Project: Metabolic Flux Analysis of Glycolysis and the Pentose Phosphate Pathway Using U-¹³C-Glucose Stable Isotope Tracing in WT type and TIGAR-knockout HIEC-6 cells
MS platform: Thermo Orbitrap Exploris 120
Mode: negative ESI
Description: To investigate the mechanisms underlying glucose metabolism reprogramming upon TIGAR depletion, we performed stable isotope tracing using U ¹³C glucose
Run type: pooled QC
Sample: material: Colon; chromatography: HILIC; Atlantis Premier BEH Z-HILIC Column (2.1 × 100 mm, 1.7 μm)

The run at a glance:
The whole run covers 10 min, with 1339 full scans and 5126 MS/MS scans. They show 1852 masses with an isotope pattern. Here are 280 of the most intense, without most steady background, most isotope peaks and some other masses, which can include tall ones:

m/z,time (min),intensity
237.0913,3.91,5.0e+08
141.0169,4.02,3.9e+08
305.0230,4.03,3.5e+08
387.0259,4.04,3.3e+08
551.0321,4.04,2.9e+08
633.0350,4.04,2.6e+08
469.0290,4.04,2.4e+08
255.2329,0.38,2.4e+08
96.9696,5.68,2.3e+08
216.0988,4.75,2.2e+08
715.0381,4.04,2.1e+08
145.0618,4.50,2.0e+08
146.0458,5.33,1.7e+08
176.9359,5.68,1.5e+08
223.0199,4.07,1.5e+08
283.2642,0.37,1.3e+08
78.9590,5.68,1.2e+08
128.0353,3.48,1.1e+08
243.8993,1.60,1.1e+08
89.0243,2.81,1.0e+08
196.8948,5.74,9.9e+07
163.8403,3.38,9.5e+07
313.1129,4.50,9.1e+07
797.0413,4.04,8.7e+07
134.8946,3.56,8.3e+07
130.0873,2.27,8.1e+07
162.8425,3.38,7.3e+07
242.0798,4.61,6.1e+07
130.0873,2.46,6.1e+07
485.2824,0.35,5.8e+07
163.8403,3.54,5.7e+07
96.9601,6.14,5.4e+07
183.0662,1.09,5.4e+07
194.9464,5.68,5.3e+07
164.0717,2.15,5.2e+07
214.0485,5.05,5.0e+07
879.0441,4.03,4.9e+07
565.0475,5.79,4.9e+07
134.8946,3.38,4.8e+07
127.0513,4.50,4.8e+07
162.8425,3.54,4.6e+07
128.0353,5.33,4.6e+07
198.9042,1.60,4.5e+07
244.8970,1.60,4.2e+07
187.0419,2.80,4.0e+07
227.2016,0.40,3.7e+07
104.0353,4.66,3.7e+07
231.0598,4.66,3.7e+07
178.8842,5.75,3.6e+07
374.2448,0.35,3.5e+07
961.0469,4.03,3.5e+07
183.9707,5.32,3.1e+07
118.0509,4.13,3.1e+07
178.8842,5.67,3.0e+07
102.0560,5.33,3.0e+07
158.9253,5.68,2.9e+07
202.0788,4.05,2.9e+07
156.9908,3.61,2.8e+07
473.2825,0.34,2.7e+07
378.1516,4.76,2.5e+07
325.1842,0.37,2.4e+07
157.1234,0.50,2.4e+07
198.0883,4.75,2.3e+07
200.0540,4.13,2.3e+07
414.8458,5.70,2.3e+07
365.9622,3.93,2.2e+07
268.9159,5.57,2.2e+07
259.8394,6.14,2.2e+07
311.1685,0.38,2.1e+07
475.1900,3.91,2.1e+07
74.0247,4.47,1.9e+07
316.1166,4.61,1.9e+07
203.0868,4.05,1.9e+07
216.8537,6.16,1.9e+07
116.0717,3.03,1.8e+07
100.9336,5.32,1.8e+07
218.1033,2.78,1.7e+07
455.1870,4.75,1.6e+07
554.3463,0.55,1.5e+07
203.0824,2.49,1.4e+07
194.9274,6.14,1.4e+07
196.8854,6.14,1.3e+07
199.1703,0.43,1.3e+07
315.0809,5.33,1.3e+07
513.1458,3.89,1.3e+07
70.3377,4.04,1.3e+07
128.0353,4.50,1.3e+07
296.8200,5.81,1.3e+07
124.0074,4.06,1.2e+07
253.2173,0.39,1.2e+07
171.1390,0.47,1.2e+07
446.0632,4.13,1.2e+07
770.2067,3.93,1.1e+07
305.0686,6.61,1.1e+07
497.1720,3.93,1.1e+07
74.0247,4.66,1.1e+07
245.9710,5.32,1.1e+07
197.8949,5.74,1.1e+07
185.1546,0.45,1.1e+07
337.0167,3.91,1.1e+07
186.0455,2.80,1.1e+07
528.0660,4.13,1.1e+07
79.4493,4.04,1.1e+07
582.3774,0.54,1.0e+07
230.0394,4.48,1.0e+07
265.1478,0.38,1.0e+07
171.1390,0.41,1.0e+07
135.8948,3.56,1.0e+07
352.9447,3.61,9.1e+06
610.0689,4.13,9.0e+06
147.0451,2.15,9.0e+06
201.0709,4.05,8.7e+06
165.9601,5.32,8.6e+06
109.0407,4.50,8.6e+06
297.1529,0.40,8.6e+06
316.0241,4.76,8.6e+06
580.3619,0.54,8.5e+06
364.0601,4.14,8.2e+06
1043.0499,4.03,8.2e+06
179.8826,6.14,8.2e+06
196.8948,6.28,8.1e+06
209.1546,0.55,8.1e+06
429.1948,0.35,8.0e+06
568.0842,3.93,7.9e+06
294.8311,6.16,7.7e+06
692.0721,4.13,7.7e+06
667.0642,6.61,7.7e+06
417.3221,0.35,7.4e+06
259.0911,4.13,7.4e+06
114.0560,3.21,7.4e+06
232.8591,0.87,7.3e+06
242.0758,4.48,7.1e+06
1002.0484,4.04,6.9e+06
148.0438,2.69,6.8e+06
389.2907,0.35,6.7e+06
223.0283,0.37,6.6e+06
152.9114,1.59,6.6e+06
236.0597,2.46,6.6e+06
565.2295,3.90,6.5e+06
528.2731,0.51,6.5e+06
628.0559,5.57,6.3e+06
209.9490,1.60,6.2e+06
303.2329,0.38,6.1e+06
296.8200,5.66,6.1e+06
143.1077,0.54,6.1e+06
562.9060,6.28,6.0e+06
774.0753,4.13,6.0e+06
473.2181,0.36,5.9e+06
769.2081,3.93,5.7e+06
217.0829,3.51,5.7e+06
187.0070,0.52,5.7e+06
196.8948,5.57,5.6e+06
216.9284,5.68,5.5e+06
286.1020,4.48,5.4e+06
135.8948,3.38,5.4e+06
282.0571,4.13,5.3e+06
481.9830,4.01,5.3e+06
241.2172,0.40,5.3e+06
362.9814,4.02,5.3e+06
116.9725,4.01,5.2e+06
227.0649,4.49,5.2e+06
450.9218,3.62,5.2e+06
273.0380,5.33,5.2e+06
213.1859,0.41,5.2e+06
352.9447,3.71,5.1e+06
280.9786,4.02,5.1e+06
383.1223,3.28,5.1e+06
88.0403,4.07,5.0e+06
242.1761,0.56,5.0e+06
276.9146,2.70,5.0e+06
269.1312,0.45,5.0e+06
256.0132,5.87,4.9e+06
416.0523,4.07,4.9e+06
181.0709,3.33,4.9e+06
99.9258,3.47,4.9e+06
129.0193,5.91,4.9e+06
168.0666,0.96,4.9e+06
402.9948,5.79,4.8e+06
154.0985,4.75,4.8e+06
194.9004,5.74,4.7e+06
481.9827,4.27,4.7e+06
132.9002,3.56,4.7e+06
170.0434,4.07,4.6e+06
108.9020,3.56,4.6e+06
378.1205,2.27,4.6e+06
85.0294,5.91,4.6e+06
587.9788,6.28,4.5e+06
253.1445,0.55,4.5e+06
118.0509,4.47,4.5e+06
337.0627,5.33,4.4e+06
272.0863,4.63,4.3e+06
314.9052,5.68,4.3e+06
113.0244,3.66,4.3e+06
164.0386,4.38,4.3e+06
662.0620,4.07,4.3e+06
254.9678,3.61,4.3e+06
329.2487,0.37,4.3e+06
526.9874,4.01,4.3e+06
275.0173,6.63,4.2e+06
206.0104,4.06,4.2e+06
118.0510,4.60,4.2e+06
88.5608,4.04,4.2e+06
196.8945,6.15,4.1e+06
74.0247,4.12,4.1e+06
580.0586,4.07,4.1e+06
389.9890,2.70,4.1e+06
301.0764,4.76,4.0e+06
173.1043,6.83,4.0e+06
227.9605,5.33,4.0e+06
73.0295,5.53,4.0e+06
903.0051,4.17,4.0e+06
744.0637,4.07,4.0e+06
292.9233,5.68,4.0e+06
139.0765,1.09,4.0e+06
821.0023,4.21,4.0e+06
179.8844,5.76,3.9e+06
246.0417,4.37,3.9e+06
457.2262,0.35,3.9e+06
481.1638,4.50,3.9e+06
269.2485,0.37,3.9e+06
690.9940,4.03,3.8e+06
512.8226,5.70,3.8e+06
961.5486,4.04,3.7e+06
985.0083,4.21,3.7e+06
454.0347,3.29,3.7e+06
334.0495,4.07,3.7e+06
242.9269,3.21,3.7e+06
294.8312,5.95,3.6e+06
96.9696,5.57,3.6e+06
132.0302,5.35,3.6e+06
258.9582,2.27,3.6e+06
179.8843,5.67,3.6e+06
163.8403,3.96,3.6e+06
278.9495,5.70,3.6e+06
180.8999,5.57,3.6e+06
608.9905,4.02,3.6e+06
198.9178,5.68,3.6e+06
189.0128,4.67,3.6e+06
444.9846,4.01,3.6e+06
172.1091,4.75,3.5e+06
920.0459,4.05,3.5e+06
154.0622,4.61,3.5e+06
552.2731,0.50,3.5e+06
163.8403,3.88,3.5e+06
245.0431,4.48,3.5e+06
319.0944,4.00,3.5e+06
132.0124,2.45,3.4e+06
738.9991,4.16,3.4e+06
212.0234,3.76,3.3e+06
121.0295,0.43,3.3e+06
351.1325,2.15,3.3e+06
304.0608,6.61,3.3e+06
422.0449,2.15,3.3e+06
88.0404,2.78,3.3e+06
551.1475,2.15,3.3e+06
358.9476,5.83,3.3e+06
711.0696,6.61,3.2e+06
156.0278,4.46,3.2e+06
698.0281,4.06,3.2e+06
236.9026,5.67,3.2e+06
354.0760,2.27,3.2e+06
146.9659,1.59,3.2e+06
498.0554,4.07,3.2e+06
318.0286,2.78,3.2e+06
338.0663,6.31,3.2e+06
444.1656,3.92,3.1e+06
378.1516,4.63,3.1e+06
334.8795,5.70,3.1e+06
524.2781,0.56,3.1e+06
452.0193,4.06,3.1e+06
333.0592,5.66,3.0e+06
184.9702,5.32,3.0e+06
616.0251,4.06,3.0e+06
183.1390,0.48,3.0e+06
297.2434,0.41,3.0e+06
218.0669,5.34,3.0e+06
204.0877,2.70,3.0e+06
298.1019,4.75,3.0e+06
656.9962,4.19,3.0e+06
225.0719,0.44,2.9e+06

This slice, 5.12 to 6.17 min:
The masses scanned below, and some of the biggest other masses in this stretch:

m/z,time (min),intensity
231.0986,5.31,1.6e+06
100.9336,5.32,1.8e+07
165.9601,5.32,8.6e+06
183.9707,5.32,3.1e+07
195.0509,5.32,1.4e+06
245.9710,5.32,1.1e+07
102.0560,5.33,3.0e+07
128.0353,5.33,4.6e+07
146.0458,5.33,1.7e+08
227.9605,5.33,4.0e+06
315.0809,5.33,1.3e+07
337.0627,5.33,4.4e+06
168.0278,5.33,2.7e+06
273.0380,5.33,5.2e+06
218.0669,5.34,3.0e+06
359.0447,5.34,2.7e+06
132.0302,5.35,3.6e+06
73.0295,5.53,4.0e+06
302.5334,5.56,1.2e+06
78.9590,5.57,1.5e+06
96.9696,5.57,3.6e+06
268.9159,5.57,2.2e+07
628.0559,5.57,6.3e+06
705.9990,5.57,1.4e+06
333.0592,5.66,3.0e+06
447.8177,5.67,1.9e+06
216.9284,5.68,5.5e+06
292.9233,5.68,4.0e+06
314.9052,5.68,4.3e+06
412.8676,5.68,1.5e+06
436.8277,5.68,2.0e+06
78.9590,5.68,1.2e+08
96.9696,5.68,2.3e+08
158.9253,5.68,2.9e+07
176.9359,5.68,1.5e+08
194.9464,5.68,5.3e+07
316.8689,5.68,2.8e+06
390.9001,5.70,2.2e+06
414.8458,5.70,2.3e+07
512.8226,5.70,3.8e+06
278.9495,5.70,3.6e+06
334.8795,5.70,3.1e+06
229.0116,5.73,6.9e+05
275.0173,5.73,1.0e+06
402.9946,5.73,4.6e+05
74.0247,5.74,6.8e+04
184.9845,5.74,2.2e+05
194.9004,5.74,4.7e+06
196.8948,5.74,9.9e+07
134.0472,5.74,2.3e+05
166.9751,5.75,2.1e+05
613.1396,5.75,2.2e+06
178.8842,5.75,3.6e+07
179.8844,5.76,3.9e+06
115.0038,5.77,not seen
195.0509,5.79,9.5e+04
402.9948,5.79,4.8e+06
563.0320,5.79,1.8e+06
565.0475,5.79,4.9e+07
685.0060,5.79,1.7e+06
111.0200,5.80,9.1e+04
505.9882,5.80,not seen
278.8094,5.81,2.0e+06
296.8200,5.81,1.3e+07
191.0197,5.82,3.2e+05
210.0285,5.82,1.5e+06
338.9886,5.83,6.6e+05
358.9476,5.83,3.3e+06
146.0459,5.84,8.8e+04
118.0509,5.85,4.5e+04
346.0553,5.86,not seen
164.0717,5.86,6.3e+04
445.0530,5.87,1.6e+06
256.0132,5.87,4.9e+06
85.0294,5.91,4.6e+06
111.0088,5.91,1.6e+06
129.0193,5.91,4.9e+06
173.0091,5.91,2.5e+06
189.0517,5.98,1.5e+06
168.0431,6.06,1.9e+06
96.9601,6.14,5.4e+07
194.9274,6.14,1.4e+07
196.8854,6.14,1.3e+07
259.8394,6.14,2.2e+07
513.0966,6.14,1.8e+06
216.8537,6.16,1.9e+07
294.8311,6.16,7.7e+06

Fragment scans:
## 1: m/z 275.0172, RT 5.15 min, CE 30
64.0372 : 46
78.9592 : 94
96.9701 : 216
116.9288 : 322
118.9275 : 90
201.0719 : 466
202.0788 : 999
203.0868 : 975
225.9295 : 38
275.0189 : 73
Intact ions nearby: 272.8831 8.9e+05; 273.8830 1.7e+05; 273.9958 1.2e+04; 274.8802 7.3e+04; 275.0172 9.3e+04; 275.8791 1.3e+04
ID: The ion is C6H12O10P-. Some main peaks are unassigned, so the spectrum may be mixed.

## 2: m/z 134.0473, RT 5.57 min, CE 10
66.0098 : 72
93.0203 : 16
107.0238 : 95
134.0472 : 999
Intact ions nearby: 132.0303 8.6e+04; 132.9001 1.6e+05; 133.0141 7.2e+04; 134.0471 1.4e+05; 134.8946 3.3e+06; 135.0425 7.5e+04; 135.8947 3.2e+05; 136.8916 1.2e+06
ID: The ion is C5H4N5-. Confidence 1.00.

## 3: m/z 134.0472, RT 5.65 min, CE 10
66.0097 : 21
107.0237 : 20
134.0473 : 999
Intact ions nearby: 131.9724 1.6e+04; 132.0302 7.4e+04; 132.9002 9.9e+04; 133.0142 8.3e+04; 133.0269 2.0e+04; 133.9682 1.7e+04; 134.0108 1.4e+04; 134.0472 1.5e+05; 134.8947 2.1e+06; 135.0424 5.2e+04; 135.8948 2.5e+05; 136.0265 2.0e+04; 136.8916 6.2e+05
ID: The ion is C5H4N5-. Confidence 1.00.

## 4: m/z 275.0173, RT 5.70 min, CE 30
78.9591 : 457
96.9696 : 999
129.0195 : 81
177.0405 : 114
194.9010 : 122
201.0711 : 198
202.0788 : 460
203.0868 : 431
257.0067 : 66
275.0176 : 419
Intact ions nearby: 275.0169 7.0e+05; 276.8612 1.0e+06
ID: The ion is C6H12O10P-. Confidence 0.99. Class: Organooxygen compounds.
Annotated peaks:
78.9591 = O3P-
96.9696 = H2O4P-
129.0195 = C5H5O4-
177.0405 = C6H9O6- (H3PO4 lost)
257.0067 = C6H10O9P- (H2O lost)
275.0176 = precursor

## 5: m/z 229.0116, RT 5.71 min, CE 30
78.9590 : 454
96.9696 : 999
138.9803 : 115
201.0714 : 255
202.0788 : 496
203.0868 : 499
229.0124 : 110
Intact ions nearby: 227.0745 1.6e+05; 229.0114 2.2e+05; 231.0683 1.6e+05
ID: C5H10O8P-; most likely C5H11O8P as [M-H]-. No structure assigned. Confidence 0.99. Class: Organooxygen compounds.
Annotated peaks:
78.9590 = O3P-
96.9696 = H2O4P-
138.9803 = C2H4O5P- (C3H6O3 lost)
229.0124 = precursor

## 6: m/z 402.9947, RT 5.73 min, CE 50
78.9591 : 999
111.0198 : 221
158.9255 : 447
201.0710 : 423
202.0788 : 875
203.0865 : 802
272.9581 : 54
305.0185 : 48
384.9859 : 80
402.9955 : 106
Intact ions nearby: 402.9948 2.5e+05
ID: Likely Uridine 5'-diphosphate, O=c1ccn(C2OC(COP(=O)(O)OP(=O)(O)O)C(O)C2O)c(=O)[nH]1 (C9H14N2O12P2, [M-H]-). Some main peaks are unassigned, so the spectrum may be mixed.

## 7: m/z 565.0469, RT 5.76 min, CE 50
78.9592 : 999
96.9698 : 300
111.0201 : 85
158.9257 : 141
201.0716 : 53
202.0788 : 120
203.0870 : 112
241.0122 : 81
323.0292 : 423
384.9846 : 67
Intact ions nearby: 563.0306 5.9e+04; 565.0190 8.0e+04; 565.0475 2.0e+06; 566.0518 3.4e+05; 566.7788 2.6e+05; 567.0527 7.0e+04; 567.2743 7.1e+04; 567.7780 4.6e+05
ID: [M-H]- of Uridine diphosphate glucose (C15H24N2O17P2); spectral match. O=c1ccn(C2OC(COP(=O)(O)OP(=O)(O)OC3OC(CO)C(O)C(O)C3O)C(O)C2O)c(=O)[nH]1 Regioisomers cannot be ruled out by MS2. Belongs to Pyrimidine nucleotides.
Annotated peaks:
78.9592 = O3P-
96.9698 = H2O4P-
111.0201 = C4H3N2O2-
241.0122 = C6H10O8P-
323.0292 = C9H12N2O9P-
384.9846 = C9H11N2O11P2-

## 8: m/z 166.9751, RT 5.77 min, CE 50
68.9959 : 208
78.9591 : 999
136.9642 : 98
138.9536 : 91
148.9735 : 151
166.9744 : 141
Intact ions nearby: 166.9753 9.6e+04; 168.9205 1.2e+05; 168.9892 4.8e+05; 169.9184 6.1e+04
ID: C3H4O6P-; most likely C3H5O6P as [M-H]-. No structure assigned. Confidence 0.94.
Possible structures for C3H5O6P [M-H]- (probability):
Phosphoenolpyruvate, C=C(OP(=O)(O)O)C(=O)O, p=30%
phosphono 2-oxopropanoate, CC(=O)C(=O)OP(=O)(O)O, p=5%
phosphono prop-2-eneperoxoate, C=CC(=O)OOP(=O)(O)O, p=4%
not listed, p=61%
Annotated peaks:
78.9591 = O3P- (C3H4O3 lost)
136.9642 = C2H2O5P- (CH2O lost)
166.9744 = precursor

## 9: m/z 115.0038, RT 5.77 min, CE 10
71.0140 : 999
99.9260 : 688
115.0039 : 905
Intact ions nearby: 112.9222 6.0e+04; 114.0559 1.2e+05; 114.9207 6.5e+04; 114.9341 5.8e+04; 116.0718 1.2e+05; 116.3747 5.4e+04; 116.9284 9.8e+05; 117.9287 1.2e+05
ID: C4H3O4-; most likely C4H4O4 as [M-H]-. No structure assigned. Confidence 0.91.
Possible structures for C4H4O4 [M-H]- (probability):
Fumaric acid, O=C(O)C=CC(=O)O, p=16%
3-hydroxy-4-oxobut-2-enoic acid, O=CC(O)=CC(=O)O, p=3%
not listed, p=81%
Annotated peaks:
71.0140 = C3H3O2- (CO2 lost)
115.0039 = precursor

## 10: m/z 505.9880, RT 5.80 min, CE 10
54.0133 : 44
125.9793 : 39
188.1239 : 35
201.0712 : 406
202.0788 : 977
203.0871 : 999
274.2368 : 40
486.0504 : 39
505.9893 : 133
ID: Reads as copper adduct ion (CuC13H18N3O12Cl-). Confidence 0.57.

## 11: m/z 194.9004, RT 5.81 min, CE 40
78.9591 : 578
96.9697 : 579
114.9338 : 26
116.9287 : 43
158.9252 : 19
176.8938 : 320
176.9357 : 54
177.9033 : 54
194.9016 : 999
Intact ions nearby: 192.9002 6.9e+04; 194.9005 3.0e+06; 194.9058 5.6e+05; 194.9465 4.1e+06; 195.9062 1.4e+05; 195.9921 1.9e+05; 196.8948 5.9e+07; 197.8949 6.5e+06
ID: Likely inorganic or metal-containing ion. Confidence 0.80. The spectrum may be mixed.

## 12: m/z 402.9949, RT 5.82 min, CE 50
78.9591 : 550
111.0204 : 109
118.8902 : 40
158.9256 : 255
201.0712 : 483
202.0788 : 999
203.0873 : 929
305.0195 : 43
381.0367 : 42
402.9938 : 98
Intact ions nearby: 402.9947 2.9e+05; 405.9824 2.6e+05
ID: The ion is C9H13N2O12P2-. Some main peaks are unassigned, so the spectrum may be mixed.

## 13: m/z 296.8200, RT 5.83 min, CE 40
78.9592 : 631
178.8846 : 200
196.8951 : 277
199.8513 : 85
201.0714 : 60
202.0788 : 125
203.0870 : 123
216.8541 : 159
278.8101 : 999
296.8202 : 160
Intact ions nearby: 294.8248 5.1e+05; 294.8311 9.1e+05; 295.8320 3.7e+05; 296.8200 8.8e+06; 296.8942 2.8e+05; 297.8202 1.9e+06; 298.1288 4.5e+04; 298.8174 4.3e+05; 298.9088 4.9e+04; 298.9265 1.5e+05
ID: Likely inorganic or metal-containing ion. Confidence 0.80.

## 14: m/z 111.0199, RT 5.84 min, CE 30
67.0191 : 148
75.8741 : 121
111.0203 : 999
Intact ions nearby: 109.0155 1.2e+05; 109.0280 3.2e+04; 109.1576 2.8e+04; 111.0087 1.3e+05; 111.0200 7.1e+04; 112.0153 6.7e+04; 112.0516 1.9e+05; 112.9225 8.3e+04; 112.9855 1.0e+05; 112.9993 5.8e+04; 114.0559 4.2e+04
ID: The ion is C4H3N2O2-. A better scan would help confirm this. The spectrum may be mixed.

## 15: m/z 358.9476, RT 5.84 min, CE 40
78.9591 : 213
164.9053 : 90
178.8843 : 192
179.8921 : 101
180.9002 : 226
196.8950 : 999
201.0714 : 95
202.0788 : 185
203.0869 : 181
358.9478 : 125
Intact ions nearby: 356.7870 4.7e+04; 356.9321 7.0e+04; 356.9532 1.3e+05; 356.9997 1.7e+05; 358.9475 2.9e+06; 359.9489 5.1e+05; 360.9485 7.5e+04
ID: Likely inorganic or metal-containing ion. Confidence 0.80.

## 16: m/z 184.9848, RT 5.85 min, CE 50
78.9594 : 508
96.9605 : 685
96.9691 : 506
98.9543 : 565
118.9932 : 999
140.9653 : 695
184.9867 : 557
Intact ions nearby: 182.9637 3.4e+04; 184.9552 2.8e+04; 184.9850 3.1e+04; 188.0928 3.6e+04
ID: Likely inorganic or metal-containing ion. Confidence 0.65.

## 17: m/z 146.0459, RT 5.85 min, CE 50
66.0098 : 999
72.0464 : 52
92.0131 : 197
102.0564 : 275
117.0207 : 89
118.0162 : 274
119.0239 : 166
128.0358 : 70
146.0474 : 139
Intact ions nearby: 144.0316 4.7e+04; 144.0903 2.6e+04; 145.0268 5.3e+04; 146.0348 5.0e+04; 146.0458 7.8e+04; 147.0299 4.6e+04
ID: Losses from the precursor: CO2 to 102.0564. Small ions: 128.0358 C5H6NO3-, 102.0564 C4H8NO2-.

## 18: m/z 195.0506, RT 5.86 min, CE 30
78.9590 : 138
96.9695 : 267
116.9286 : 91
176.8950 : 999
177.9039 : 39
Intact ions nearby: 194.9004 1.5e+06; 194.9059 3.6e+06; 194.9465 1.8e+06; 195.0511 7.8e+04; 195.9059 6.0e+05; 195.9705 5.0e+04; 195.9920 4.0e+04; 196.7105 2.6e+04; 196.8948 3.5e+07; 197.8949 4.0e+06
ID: Tentative composition C6H11O7-. A better scan would help confirm this. The spectrum may be mixed.

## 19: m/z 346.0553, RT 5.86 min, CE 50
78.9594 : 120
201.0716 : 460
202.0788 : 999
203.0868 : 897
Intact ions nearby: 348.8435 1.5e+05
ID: Tentative composition C10H13N5O7P-. Some main peaks are unassigned, so the spectrum may be mixed.

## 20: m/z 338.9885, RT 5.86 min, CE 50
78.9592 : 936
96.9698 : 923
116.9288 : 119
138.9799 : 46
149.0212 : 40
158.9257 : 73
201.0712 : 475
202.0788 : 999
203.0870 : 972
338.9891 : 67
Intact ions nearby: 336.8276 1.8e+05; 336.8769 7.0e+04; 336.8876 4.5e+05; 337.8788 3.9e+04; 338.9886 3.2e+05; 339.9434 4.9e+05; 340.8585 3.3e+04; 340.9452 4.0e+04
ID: Tentative composition C6H13O12P2-. Some main peaks are unassigned, so the spectrum may be mixed.

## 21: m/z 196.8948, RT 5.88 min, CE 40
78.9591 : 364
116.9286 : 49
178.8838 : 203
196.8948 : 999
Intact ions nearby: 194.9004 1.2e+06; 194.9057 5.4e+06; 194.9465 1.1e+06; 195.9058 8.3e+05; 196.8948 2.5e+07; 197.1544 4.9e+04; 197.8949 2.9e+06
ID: Likely inorganic or metal-containing ion. Confidence 0.80.

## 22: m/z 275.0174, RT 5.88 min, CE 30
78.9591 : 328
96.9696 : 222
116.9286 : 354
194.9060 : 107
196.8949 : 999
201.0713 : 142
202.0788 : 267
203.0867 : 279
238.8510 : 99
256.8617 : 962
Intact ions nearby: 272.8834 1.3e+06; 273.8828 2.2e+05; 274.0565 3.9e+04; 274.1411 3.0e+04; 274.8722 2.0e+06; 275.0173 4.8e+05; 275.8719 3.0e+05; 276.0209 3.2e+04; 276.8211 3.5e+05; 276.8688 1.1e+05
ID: C6H12O10P-; most likely C6H13O10P as [M-H]-. No structure assigned. Some main peaks are unassigned, so the spectrum may be mixed. The spectrum may be mixed.

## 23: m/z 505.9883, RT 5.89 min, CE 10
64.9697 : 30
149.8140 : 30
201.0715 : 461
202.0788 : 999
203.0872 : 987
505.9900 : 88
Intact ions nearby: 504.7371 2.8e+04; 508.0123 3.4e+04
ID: Reads as copper adduct ion (CuC13H18N3O12Cl-). Confidence 0.57.

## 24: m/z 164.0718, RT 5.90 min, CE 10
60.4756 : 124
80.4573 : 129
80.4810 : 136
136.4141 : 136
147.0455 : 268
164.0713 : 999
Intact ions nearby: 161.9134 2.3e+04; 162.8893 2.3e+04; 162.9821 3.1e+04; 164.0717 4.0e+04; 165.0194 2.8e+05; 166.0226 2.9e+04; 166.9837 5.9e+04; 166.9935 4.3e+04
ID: The ion is C9H10NO2-. A better scan would help confirm this.

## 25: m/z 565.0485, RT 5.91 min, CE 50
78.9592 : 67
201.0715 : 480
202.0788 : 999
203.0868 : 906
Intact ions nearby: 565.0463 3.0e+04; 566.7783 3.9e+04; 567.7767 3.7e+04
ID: C15H23N2O17P2-; most likely C15H24N2O17P2 as [M-H]-. No structure assigned. Confidence 0.76. Class: Pyrimidine nucleotides.
Annotated peaks:
78.9592 = O3P-

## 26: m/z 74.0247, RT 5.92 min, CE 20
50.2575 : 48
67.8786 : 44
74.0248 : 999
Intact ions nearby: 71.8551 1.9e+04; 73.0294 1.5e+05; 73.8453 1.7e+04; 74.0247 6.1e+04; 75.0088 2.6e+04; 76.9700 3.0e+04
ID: The ion is C2H4NO2-. May be an in-source fragment.

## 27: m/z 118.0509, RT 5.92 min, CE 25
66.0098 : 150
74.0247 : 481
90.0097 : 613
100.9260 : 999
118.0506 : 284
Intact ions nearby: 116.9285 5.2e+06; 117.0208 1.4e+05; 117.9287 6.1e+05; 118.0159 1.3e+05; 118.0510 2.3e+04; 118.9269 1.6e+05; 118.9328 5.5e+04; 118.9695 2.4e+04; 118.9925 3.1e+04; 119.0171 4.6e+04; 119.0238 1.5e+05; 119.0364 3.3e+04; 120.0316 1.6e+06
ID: The ion is C4H8NO3-. The spectrum may be mixed.

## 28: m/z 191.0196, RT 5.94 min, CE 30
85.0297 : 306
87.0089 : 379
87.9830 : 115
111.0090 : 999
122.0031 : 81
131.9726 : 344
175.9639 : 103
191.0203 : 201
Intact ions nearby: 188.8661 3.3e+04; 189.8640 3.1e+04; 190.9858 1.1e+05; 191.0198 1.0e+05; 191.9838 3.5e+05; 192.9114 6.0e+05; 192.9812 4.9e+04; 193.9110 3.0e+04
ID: Tentatively Citric acid, O=C(O)CC(O)(CC(=O)O)C(=O)O or a related isomer (C6H8O7, [M-H]-). Confidence 0.62. Class: Carboxylic acids and derivatives. The spectrum may be mixed.
Possible structures for C6H8O7 [M-H]- (probability):
Citric acid, O=C(O)CC(O)(CC(=O)O)C(=O)O, p=42%
not listed, p=58%
Annotated peaks:
85.0297 = C4H5O2-
87.0089 = C3H3O3-
111.0090 = C5H3O3- (CH4O4 lost)
191.0203 = precursor

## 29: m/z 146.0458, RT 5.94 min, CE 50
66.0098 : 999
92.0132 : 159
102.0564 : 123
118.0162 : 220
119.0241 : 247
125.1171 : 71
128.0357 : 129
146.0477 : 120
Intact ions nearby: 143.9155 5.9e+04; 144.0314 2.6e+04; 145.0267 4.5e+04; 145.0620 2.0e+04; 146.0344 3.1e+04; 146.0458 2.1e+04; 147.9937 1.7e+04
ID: The ion is C5H8NO4-. The spectrum may be mixed.

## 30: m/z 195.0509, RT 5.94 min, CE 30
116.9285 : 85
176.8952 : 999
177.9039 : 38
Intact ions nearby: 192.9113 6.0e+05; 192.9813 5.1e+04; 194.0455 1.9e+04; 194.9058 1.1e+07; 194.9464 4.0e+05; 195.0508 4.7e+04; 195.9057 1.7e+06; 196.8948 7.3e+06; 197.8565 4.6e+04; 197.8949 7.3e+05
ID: Tentative composition C6H11O7-. The spectrum may be mixed.

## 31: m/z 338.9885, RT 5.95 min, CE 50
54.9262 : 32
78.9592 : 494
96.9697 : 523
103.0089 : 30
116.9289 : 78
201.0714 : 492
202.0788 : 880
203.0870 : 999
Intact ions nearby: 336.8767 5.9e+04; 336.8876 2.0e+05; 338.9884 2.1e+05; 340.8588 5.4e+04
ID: Tentative composition C6H13O12P2-. Some main peaks are unassigned, so the spectrum may be mixed.

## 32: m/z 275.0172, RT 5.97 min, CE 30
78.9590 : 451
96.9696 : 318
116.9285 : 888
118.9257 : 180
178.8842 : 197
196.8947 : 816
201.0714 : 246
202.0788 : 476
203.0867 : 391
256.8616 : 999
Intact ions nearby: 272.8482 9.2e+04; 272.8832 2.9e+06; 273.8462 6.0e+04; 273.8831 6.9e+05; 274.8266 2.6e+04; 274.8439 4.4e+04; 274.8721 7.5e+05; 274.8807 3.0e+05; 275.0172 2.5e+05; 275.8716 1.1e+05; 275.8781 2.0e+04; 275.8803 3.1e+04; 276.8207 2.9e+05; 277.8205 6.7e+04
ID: C6H12O10P-; most likely C6H13O10P as [M-H]-. No structure assigned. Some main peaks are unassigned, so the spectrum may be mixed. The spectrum may be mixed.

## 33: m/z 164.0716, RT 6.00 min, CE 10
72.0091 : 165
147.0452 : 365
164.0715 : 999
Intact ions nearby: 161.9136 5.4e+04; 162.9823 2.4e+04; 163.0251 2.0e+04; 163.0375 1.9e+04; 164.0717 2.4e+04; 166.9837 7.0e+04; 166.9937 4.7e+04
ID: Phenylalanine, NC(Cc1ccccc1)C(=O)O or a close isomer (C9H11NO2, [M-H]-). Confidence 0.96. Class: Carboxylic acids and derivatives.
Possible structures for C9H11NO2 [M-H]- (probability):
Phenylalanine, NC(Cc1ccccc1)C(=O)O, p=48%
not listed, p=52%
Annotated peaks:
72.0091 = C2H2NO2- (C7H8 lost)
147.0452 = C9H7O2- (NH3 lost)
164.0715 = precursor

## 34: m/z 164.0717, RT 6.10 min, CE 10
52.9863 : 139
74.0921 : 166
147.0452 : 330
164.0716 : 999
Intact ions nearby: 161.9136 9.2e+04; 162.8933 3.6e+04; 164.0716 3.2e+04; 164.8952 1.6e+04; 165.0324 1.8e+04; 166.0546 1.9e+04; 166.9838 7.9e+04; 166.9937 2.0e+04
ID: C9H10NO2-; most likely C9H11NO2 as [M-H]-. No structure assigned. Confidence 0.90.
Possible structures for C9H11NO2 [M-H]- (probability):
4-(2-aminocyclopropyl)benzene-1,3-diol, NC1CC1c1ccc(O)cc1O, p=6%
Phenylalanine, NC(Cc1ccccc1)C(=O)O, p=4%
not listed, p=90%
Annotated peaks:
147.0452 = C9H7O2- (NH3 lost)
164.0716 = precursor

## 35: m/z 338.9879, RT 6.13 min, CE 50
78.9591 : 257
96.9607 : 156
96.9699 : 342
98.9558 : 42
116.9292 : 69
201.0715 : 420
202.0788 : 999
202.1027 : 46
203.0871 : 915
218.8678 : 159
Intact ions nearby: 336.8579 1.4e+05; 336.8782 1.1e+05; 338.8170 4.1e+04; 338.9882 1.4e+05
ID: Tentative composition C6H13O12P2-. Some main peaks are unassigned, so the spectrum may be mixed.

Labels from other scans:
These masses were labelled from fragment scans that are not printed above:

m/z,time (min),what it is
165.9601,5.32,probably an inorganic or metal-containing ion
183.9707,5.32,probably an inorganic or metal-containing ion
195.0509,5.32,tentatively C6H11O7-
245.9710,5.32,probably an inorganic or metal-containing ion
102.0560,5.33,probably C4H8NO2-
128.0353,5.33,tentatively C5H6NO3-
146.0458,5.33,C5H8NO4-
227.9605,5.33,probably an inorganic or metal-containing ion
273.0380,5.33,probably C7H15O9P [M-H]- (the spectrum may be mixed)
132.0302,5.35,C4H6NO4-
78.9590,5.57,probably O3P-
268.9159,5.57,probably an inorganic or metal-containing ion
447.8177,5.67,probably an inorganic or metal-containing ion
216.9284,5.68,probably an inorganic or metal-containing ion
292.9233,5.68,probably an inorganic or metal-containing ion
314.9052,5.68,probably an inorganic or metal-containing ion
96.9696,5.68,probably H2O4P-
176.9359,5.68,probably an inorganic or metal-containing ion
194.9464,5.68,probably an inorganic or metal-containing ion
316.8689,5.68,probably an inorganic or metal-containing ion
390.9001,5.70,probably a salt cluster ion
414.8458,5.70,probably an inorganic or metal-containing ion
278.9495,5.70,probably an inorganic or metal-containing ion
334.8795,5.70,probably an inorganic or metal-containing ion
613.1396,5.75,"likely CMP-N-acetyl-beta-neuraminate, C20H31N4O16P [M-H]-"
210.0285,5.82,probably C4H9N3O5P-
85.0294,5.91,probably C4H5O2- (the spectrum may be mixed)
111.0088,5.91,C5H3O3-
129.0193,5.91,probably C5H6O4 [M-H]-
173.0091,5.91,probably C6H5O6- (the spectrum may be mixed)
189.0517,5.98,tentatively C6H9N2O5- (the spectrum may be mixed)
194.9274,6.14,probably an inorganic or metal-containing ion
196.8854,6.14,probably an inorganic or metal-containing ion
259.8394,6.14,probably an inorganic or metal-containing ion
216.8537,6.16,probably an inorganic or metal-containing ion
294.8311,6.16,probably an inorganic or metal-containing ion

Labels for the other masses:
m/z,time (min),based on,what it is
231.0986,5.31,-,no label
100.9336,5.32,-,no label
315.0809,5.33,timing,probably [2M+Na-2H]- of the molecule that gives 146.0458 (C5H9NO4)
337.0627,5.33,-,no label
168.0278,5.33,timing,probably [M+Na-2H]- of the molecule that gives 146.0458 (C5H9NO4)
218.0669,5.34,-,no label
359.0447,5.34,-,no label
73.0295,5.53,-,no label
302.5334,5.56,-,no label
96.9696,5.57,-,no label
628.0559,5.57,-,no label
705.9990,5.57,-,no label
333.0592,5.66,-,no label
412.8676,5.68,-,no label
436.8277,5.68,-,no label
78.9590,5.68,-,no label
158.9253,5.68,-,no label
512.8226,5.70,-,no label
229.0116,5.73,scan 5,probably C5H11O8P [M-H]-
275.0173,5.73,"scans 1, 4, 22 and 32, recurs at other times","probably C6H13O10P [M-H]- (the spectrum may be mixed) (perhaps background, or a peak's tail)"
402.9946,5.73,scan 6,"likely Uridine 5'-diphosphate, C9H14N2O12P2 [M-H]- (the spectrum may be mixed)"
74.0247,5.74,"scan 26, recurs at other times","probably C2H4NO2- (perhaps background, or a peak's tail)"
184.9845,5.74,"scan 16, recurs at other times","probably an inorganic or metal-containing ion (perhaps background, or a peak's tail)"
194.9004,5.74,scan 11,probably an inorganic or metal-containing ion
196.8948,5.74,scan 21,probably an inorganic or metal-containing ion
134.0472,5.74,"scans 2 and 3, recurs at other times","C5H4N5- (perhaps background, or a peak's tail)"
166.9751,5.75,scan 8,probably C3H5O6P [M-H]-
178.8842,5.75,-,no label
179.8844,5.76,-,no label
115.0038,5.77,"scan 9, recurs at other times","probably C4H4O4 [M-H]- (not in the survey scan, so doubtful) (perhaps background, or a peak's tail)"
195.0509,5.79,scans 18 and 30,tentatively C6H11O7- (the spectrum may be mixed)
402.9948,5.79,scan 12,probably C9H13N2O12P2- (the spectrum may be mixed)
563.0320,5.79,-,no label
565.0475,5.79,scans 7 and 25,"putatively Uridine diphosphate glucose or an isomer, C15H24N2O17P2 [M-H]-"
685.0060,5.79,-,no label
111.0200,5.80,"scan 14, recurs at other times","probably C4H3N2O2- (the spectrum may be mixed) (perhaps background, or a peak's tail)"
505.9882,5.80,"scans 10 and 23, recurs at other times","probably a copper adduct ion (not in the survey scan, so doubtful) (perhaps background, or a peak's tail)"
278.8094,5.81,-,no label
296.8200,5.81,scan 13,probably an inorganic or metal-containing ion
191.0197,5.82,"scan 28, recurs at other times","tentatively Citric acid or an isomer, C6H8O7 [M-H]- (the spectrum may be mixed) (perhaps background, or a peak's tail)"
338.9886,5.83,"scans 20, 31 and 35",tentatively C6H13O12P2- (the spectrum may be mixed)
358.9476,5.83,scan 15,probably an inorganic or metal-containing ion
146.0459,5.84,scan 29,probably C5H8NO4- (the spectrum may be mixed)
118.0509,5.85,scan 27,probably C4H8NO3- (the spectrum may be mixed)
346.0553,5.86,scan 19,"tentatively C10H13N5O7P- (the spectrum may be mixed) (not in the survey scan, so doubtful)"
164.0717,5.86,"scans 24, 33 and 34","Phenylalanine or an isomer, C9H11NO2 [M-H]-"
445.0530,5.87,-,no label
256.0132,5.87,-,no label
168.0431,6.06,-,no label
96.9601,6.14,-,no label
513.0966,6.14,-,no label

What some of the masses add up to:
- At 5.33 min, 3 masses probably come from one molecule, C5H9NO4: 146.0458 [M-H]-, 168.0278 [M+Na-2H]- and 315.0809 [2M+Na-2H]-.